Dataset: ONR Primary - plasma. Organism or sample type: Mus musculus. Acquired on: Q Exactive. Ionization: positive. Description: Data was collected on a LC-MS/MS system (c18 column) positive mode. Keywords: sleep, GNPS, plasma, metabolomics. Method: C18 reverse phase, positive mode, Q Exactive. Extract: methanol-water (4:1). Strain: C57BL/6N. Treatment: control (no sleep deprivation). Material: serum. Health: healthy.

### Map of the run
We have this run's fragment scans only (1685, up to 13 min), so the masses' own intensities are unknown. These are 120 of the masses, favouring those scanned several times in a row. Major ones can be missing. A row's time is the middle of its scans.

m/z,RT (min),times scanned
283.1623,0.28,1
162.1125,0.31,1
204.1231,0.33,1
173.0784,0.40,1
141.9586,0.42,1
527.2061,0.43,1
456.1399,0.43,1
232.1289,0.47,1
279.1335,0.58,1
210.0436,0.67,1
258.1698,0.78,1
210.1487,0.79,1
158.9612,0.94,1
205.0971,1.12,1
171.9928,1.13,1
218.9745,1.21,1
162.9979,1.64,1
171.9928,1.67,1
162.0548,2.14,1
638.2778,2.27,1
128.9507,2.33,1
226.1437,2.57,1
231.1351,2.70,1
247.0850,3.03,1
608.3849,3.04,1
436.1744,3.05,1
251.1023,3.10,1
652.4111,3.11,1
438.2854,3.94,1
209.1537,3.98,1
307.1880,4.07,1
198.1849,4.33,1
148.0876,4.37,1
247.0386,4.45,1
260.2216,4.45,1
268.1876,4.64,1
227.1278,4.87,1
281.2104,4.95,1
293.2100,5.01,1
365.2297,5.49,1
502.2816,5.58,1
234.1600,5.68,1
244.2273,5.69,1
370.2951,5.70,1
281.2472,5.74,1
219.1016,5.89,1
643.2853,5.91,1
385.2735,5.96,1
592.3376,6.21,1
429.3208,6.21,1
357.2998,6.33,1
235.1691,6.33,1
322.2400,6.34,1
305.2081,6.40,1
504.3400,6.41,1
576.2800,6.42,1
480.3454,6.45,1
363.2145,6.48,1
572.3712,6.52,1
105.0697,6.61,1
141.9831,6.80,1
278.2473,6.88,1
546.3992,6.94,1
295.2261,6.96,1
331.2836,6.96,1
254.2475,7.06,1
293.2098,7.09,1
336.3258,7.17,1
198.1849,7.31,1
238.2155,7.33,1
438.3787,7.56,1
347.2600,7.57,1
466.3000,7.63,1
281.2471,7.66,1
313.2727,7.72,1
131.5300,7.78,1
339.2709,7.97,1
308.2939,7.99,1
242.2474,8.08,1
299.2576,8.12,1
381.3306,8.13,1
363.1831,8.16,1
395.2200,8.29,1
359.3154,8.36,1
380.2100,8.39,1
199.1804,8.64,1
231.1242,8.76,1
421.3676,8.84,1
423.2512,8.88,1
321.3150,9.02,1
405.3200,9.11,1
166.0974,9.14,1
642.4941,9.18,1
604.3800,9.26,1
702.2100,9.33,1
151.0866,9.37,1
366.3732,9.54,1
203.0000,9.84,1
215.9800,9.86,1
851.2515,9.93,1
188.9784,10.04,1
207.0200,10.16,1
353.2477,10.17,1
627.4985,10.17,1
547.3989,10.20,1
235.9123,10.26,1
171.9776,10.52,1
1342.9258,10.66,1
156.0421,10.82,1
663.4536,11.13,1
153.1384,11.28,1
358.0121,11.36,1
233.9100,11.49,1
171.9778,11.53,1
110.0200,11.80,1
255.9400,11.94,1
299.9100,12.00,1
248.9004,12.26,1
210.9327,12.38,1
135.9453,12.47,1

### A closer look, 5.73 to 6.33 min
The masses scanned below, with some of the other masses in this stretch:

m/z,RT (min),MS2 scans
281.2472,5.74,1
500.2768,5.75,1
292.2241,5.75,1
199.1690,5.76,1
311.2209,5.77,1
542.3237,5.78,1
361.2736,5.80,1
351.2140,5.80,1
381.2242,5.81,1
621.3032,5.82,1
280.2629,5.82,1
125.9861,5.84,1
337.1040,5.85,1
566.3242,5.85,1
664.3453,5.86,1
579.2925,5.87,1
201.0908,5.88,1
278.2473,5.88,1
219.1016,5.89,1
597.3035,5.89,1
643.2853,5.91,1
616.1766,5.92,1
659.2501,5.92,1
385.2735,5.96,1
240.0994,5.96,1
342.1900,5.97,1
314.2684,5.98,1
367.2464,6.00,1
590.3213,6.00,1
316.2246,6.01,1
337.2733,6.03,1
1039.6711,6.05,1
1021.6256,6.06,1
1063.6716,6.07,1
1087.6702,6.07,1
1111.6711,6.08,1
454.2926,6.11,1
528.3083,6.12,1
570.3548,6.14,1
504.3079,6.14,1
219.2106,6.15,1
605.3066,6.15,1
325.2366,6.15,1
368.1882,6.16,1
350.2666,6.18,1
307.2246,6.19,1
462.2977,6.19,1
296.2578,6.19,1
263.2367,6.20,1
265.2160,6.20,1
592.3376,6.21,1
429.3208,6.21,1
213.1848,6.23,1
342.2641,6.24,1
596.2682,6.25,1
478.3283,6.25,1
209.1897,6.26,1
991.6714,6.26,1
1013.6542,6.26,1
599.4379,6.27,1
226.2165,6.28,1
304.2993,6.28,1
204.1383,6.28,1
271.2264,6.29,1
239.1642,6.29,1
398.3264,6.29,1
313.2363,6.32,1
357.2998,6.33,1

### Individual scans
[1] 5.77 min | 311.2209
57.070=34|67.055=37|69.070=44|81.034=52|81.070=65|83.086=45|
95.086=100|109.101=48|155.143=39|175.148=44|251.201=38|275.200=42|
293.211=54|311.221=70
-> Precursor loses H2O to 293.211, 2 H2O to 275.200, C2H4O2 to 251.201. By mass alone: 155.143 C10H19O+, 109.101 C8H13+, 95.086 C7H11+, 83.086 C6H11+, 81.070 C6H9+, 81.034 C5H5O+, 69.070 C5H9+, 67.055 C5H7+, 57.070 C4H9+.

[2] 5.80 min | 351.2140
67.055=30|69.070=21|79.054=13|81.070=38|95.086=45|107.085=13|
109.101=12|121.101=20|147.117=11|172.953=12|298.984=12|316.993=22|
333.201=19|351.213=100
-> Tentative composition C18H32NaO5+. This scan alone may not settle the call. Estimated probability 0.70.
Fragment ions:
  67.055: C5H7+
  69.070: C5H9+
  79.054: C6H7+
  81.070: C6H9+
  95.086: C7H11+
  107.085: C8H11+
  109.101: C8H13+
  121.101: C9H13+
  147.117: C11H15+
  351.213: precursor

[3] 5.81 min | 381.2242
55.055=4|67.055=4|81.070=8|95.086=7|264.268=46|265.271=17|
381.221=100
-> By mass alone: 95.086 C7H11+, 81.070 C6H9+, 67.055 C5H7+, 55.055 C4H7+.

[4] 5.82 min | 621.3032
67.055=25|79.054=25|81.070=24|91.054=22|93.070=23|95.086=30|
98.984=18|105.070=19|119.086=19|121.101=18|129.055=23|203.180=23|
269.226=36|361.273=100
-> Tentatively the lipid LPI 20:4 (C29H49O12P, [M+H]+). Estimated probability 0.54.
Fragment ions:
  67.055: C5H7+
  79.054: C6H7+
  81.070: C6H9+
  91.054: C7H7+
  93.070: C7H9+
  95.086: C7H11+
  98.984: H4O4P+
  105.070: C8H9+
  119.086: C9H11+
  121.101: C9H13+
  129.055: C6H9O3+
  203.180: C15H23+
  269.226: C20H29+
  361.273: C23H37O3+

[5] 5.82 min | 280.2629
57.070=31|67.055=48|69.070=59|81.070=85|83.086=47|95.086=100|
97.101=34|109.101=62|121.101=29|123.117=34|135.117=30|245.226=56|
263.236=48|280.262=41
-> Composition C18H34NO+; not identified further. Estimated probability 1.00. Class: Fatty Acyls.
Fragment ions:
  57.070: C4H9+
  67.055: C5H7+
  69.070: C5H9+
  81.070: C6H9+
  83.086: C6H11+
  95.086: C7H11+
  97.101: C7H13+
  109.101: C8H13+
  121.101: C9H13+
  123.117: C9H15+
  135.117: C10H15+
  245.226: C18H29+
  263.236: C18H31O+
  280.262: precursor

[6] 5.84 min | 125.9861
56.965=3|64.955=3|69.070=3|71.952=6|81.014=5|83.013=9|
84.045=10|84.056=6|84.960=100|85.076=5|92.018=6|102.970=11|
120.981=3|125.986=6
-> Reads as calcium adduct ion (CaC3H4NO2+). Estimated probability 0.65.

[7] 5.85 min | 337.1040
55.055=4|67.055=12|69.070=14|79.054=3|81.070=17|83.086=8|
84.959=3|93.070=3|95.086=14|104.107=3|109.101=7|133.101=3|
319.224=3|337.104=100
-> Ion C18H18NaO5+, likely [M+Na]+ of C18H18O5; structure open. Estimated probability 0.74.
Fragment ions:
  55.055: C4H7+
  67.055: C5H7+
  69.070: C5H9+
  79.054: C6H7+
  81.070: C6H9+
  83.086: C6H11+
  93.070: C7H9+
  95.086: C7H11+
  109.101: C8H13+
  133.101: C10H13+
  337.104: precursor

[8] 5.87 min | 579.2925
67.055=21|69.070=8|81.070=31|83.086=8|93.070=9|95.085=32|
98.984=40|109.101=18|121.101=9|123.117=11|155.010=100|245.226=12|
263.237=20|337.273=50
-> Tentative composition C27H48O11P+. Estimated probability 0.81. Class: Glycerophospholipids.
Fragment ions:
  67.055: C5H7+
  69.070: C5H9+
  81.070: C6H9+
  83.086: C6H11+
  93.070: C7H9+
  95.085: C7H11+
  98.984: H4O4P+
  109.101: C8H13+
  121.101: C9H13+
  123.117: C9H15+
  155.010: C3H8O5P+
  245.226: C18H29+
  263.237: C18H31O+
  337.273: C21H37O3+

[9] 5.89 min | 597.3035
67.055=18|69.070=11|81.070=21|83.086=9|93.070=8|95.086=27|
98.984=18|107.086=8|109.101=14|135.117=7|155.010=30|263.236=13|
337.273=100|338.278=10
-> Tentatively the lipid LPI 18:2 (C27H49O12P, [M+H]+). Estimated probability 0.59.
Fragment ions:
  67.055: C5H7+
  69.070: C5H9+
  81.070: C6H9+
  83.086: C6H11+
  93.070: C7H9+
  95.086: C7H11+
  98.984: H4O4P+
  107.086: C8H11+
  109.101: C8H13+
  135.117: C10H15+
  155.010: C3H8O5P+
  263.236: C18H31O+
  337.273: C21H37O3+

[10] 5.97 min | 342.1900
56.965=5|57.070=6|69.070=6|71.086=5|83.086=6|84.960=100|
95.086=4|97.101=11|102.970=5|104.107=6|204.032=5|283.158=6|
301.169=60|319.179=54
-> By mass alone: 104.107 C5H14NO+, 97.101 C7H13+, 83.086 C6H11+, 71.086 C5H11+, 69.070 C5H9+, 57.070 C4H9+.

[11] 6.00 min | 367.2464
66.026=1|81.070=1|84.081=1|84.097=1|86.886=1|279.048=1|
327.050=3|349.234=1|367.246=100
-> By mass alone: 84.081 C5H10N+, 81.070 C6H9+. Often a marker: 84.081 (lysine or pipecolate immonium); isomers are possible.

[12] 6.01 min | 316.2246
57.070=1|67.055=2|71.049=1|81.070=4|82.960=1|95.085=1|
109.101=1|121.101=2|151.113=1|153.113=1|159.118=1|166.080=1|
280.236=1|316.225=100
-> By mass alone: 153.113 C7H13N4+, 121.101 C9H13+, 109.101 C8H13+, 95.085 C7H11+, 81.070 C6H9+, 71.049 C4H7O+, 67.055 C5H7+, 57.070 C4H9+.

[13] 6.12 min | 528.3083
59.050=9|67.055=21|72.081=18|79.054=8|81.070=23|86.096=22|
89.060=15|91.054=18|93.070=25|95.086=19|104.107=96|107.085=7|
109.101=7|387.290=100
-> Lipid: LPE 22:5 (C27H46NO7P, [M+H]+).
Fragment ions:
  59.050: C3H7O+
  67.055: C5H7+
  72.081: C4H10N+
  79.054: C6H7+
  81.070: C6H9+
  91.054: C7H7+
  93.070: C7H9+
  95.086: C7H11+
  107.085: C8H11+
  109.101: C8H13+
  387.290: C25H39O3+

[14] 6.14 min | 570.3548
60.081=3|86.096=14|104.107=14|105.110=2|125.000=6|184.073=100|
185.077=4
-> LPC 22:5, C30H52NO7P, [M+H]+; lysophosphatidylcholine by its class-specific fragments. The chain is known only by its carbons and double bonds.
Fragment ions:
  86.096: C5H12N+
  104.107: C5H14NO+
  125.000: C2H6O4P+
  184.073: C5H15NO4P+

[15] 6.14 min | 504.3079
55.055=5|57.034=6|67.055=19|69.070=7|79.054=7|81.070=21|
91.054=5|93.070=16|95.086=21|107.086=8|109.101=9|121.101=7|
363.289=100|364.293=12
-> Lipid: LPE 20:3 (C25H46NO7P, [M+H]+).
Fragment ions:
  55.055: C4H7+
  57.034: C3H5O+
  67.055: C5H7+
  69.070: C5H9+
  79.054: C6H7+
  81.070: C6H9+
  91.054: C7H7+
  93.070: C7H9+
  95.086: C7H11+
  107.086: C8H11+
  109.101: C8H13+
  121.101: C9H13+
  363.289: C23H39O3+

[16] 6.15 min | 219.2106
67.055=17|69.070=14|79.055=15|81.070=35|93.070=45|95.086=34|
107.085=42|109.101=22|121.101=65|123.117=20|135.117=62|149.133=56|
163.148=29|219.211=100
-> Composition C16H27+; not identified further. Estimated probability 1.00.
Fragment ions:
  67.055: C5H7+
  69.070: C5H9+
  79.055: C6H7+
  81.070: C6H9+
  93.070: C7H9+
  95.086: C7H11+
  107.085: C8H11+
  109.101: C8H13+
  121.101: C9H13+
  123.117: C9H15+
  135.117: C10H15+
  149.133: C11H17+
  163.148: C12H19+
  219.211: precursor

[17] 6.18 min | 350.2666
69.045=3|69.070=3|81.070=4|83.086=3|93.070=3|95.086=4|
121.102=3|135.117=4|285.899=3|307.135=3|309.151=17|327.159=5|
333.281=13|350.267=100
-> Tentative composition C19H37NNaO3+. This ion alone may not settle the call.

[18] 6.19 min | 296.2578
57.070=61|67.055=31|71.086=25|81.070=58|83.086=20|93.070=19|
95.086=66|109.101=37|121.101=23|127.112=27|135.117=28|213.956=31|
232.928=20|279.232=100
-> Composition C18H34NO2+; not identified further. Estimated probability 1.00.
Fragment ions:
  57.070: C4H9+
  67.055: C5H7+
  71.086: C5H11+
  81.070: C6H9+
  83.086: C6H11+
  93.070: C7H9+
  95.086: C7H11+
  109.101: C8H13+
  121.101: C9H13+
  127.112: C8H15O+
  135.117: C10H15+
  279.232: C18H31O2+

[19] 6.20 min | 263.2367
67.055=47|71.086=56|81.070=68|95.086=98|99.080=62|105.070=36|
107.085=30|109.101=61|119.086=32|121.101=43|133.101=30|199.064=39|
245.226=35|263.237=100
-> Composition C18H31O+; not identified further. Estimated probability 1.00.
Fragment ions:
  67.055: C5H7+
  71.086: C5H11+
  81.070: C6H9+
  95.086: C7H11+
  99.080: C6H11O+
  105.070: C8H9+
  107.085: C8H11+
  109.101: C8H13+
  119.086: C9H11+
  121.101: C9H13+
  133.101: C10H13+
  245.226: C18H29+
  263.237: precursor

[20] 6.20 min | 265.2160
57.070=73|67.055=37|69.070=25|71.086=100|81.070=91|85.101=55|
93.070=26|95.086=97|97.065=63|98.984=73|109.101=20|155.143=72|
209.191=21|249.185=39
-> Composition C17H29O2+; not identified further. Estimated probability 0.92.
Fragment ions:
  57.070: C4H9+
  67.055: C5H7+
  69.070: C5H9+
  71.086: C5H11+
  81.070: C6H9+
  85.101: C6H13+
  93.070: C7H9+
  95.086: C7H11+
  97.065: C6H9O+
  109.101: C8H13+
  155.143: C10H19O+
  209.191: C14H25O+
  249.185: C16H25O2+

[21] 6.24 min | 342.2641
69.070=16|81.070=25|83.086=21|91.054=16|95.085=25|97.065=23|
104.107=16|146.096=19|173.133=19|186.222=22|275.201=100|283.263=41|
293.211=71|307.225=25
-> Tentative composition C19H36NO4+. Estimated probability 0.54.
Fragment ions:
  69.070: C5H9+
  81.070: C6H9+
  83.086: C6H11+
  91.054: C7H7+
  95.085: C7H11+
  97.065: C6H9O+
  173.133: C13H17+
  186.222: C12H28N+
  275.201: C18H27O2+
  283.263: C18H35O2+
  293.211: C18H29O3+

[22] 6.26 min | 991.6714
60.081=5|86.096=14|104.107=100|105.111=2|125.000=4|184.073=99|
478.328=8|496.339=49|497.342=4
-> Composition C48H101N2O14P2+; not identified further. Estimated probability 0.98. Class: Glycerophospholipids.
Fragment ions:
  60.081: C3H10N+
  86.096: C5H12N+
  104.107: C5H14NO+
  125.000: C2H6O4P+
  184.073: C5H15NO4P+
  478.328: C24H49NO6P+
  496.339: C24H51NO7P+

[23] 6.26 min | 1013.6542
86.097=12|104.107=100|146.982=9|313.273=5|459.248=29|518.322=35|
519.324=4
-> Composition C48H100N2NaO14P2+; not identified further. Estimated probability 0.99. Class: Glycerophospholipids.
Fragment ions:
  86.097: C5H12N+
  104.107: C5H14NO+
  146.982: C2H5NaO4P+
  313.273: C19H37O3+

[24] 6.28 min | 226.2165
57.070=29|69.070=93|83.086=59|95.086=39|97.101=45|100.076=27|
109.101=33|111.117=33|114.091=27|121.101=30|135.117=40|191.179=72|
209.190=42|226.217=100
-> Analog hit: FA 18:1 amide | [M+H]+ | delta -56.0626 | -C4H8. 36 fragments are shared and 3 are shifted. So [M+H]+ of C14H27NO. Likely change: C4H8 fewer (shorter chain).
Fragment ions:
  57.070: C4H9+
  69.070: C5H9+
  83.086: C6H11+
  95.086: C7H11+
  97.101: C7H13+
  100.076: C5H10NO+
  109.101: C8H13+
  111.117: C8H15+
  114.091: C6H12NO+
  121.101: C9H13+
  191.179: C14H23+
  209.190: C14H25O+
  226.217: precursor

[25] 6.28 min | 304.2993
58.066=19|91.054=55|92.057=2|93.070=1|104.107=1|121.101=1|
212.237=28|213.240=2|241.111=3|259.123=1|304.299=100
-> [M]+ of C21H38N: Benzododecinium, CCCCCCCCCCCC[N+](C)(C)Cc1ccccc1, or an isomer much like it. Estimated probability 0.95. Class: Benzene and substituted derivatives.
Fragment ions:
  58.066: C3H8N+
  91.054: C7H7+
  212.237: C14H30N+
  304.299: precursor

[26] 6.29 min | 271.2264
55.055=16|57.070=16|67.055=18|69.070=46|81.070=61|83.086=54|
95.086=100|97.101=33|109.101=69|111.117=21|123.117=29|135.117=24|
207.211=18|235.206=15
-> Composition C16H31O3+; not identified further. Estimated probability 1.00. Class: Fatty Acyls.
Fragment ions:
  55.055: C4H7+
  57.070: C4H9+
  67.055: C5H7+
  69.070: C5H9+
  81.070: C6H9+
  83.086: C6H11+
  95.086: C7H11+
  97.101: C7H13+
  109.101: C8H13+
  111.117: C8H15+
  123.117: C9H15+
  135.117: C10H15+
  207.211: C15H27+
  235.206: C16H27O+

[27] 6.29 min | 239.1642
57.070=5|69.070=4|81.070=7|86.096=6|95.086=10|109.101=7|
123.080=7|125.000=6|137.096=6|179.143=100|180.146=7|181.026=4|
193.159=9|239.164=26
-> Composition C14H23O3+; not identified further. Estimated probability 1.00.
Fragment ions:
  57.070: C4H9+
  69.070: C5H9+
  81.070: C6H9+
  95.086: C7H11+
  109.101: C8H13+
  123.080: C8H11O+
  137.096: C9H13O+
  179.143: C12H19O+
  193.159: C13H21O+
  239.164: precursor

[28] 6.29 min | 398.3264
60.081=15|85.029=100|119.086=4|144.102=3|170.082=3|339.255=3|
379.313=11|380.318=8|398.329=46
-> Level 3: CAR 16:1 | C23H43NO4 | [M+H]+.
Fragment ions:
  60.081: C3H10N+
  85.029: C4H5O2+
  398.329: precursor

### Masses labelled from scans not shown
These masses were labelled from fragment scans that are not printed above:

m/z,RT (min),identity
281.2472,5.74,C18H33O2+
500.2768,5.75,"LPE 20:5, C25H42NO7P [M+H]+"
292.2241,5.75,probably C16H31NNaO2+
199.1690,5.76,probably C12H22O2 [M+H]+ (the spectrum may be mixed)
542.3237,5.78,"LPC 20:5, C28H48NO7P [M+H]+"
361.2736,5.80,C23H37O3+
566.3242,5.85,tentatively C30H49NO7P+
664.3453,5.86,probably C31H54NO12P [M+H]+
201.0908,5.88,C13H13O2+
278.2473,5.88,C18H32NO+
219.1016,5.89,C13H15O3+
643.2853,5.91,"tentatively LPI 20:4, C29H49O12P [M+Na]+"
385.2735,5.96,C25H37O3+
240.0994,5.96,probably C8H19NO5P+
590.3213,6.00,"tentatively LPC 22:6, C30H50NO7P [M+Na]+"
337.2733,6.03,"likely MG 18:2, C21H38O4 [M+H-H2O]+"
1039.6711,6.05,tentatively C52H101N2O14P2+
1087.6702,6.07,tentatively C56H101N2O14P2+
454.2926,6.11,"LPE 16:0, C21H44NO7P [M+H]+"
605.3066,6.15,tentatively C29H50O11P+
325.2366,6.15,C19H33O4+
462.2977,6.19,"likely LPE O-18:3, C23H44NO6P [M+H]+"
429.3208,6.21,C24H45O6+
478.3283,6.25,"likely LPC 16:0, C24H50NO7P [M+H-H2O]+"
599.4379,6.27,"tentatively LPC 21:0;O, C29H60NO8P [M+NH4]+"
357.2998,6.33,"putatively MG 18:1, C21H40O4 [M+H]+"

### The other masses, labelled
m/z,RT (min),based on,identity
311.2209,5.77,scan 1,unlabelled
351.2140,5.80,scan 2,tentatively C18H32NaO5+
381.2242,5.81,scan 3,unlabelled
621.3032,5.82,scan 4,"tentatively LPI 20:4, C29H49O12P [M+H]+"
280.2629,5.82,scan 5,C18H34NO+
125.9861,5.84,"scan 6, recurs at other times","probably a calcium adduct ion (perhaps background, or a peak's tail)"
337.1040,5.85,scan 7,probably C18H18O5 [M+Na]+
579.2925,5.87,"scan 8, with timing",probably [M+H-H2O]+ of the molecule that gives 597.3035 (tentatively LPI 18:2)
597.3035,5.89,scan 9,"tentatively LPI 18:2, C27H49O12P [M+H]+"
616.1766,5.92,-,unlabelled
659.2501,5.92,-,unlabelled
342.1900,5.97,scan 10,unlabelled
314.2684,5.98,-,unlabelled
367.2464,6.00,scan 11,unlabelled
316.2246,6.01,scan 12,unlabelled
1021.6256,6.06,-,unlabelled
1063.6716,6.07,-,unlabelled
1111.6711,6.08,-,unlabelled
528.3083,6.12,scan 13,"LPE 22:5, C27H46NO7P [M+H]+"
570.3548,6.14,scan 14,"LPC 22:5, C30H52NO7P [M+H]+"
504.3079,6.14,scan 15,"LPE 20:3, C25H46NO7P [M+H]+"
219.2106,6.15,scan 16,C16H27+
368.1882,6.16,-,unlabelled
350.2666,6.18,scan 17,tentatively C19H37NNaO3+
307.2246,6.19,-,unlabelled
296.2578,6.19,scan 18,C18H34NO2+
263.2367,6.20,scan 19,C18H31O+
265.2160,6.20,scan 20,C17H29O2+
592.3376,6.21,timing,probably [M+Na]+ of the molecule that gives 570.3548 (LPC 22:5)
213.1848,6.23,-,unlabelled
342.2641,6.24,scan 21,tentatively C19H36NO4+
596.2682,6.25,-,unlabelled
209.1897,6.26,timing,probably [M+H-NH3]+ of the molecule that gives 226.2165 (C14H27NO)
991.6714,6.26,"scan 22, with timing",probably [2M+H]+ of the molecule that gives 478.3283 (likely LPC 16:0)
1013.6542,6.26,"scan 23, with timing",probably [2M+Na]+ of the molecule that gives 478.3283 (likely LPC 16:0)
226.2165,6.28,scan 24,probably C14H27NO [M+H]+
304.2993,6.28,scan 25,"Benzododecinium or an isomer, C21H38N [M]+, usually a lab contaminant"
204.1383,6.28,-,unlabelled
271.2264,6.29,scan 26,C16H31O3+
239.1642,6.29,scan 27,C14H23O3+
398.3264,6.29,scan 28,"CAR 16:1, C23H43NO4 [M+H]+"
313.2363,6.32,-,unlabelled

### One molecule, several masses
- At 5.89 min, 2 masses probably come from one molecule, tentatively LPI 18:2 (C27H49O12P): 597.3035 [M+H]+ and 579.2925 [M+H-H2O]+.
- At 6.14 min, 2 masses probably come from one molecule, LPC 22:5 (C30H52NO7P): 570.3548 [M+H]+ and 592.3376 [M+Na]+.
- At 6.25 min, 3 masses probably come from one molecule, likely LPC 16:0 (C24H50NO7P): 478.3283 [M+H-H2O]+, 991.6714 [2M+H]+ and 1013.6542 [2M+Na]+.
- At 6.28 min, 2 masses probably come from one molecule, C14H27NO: 226.2165 [M+H]+ and 209.1897 [M+H-NH3]+.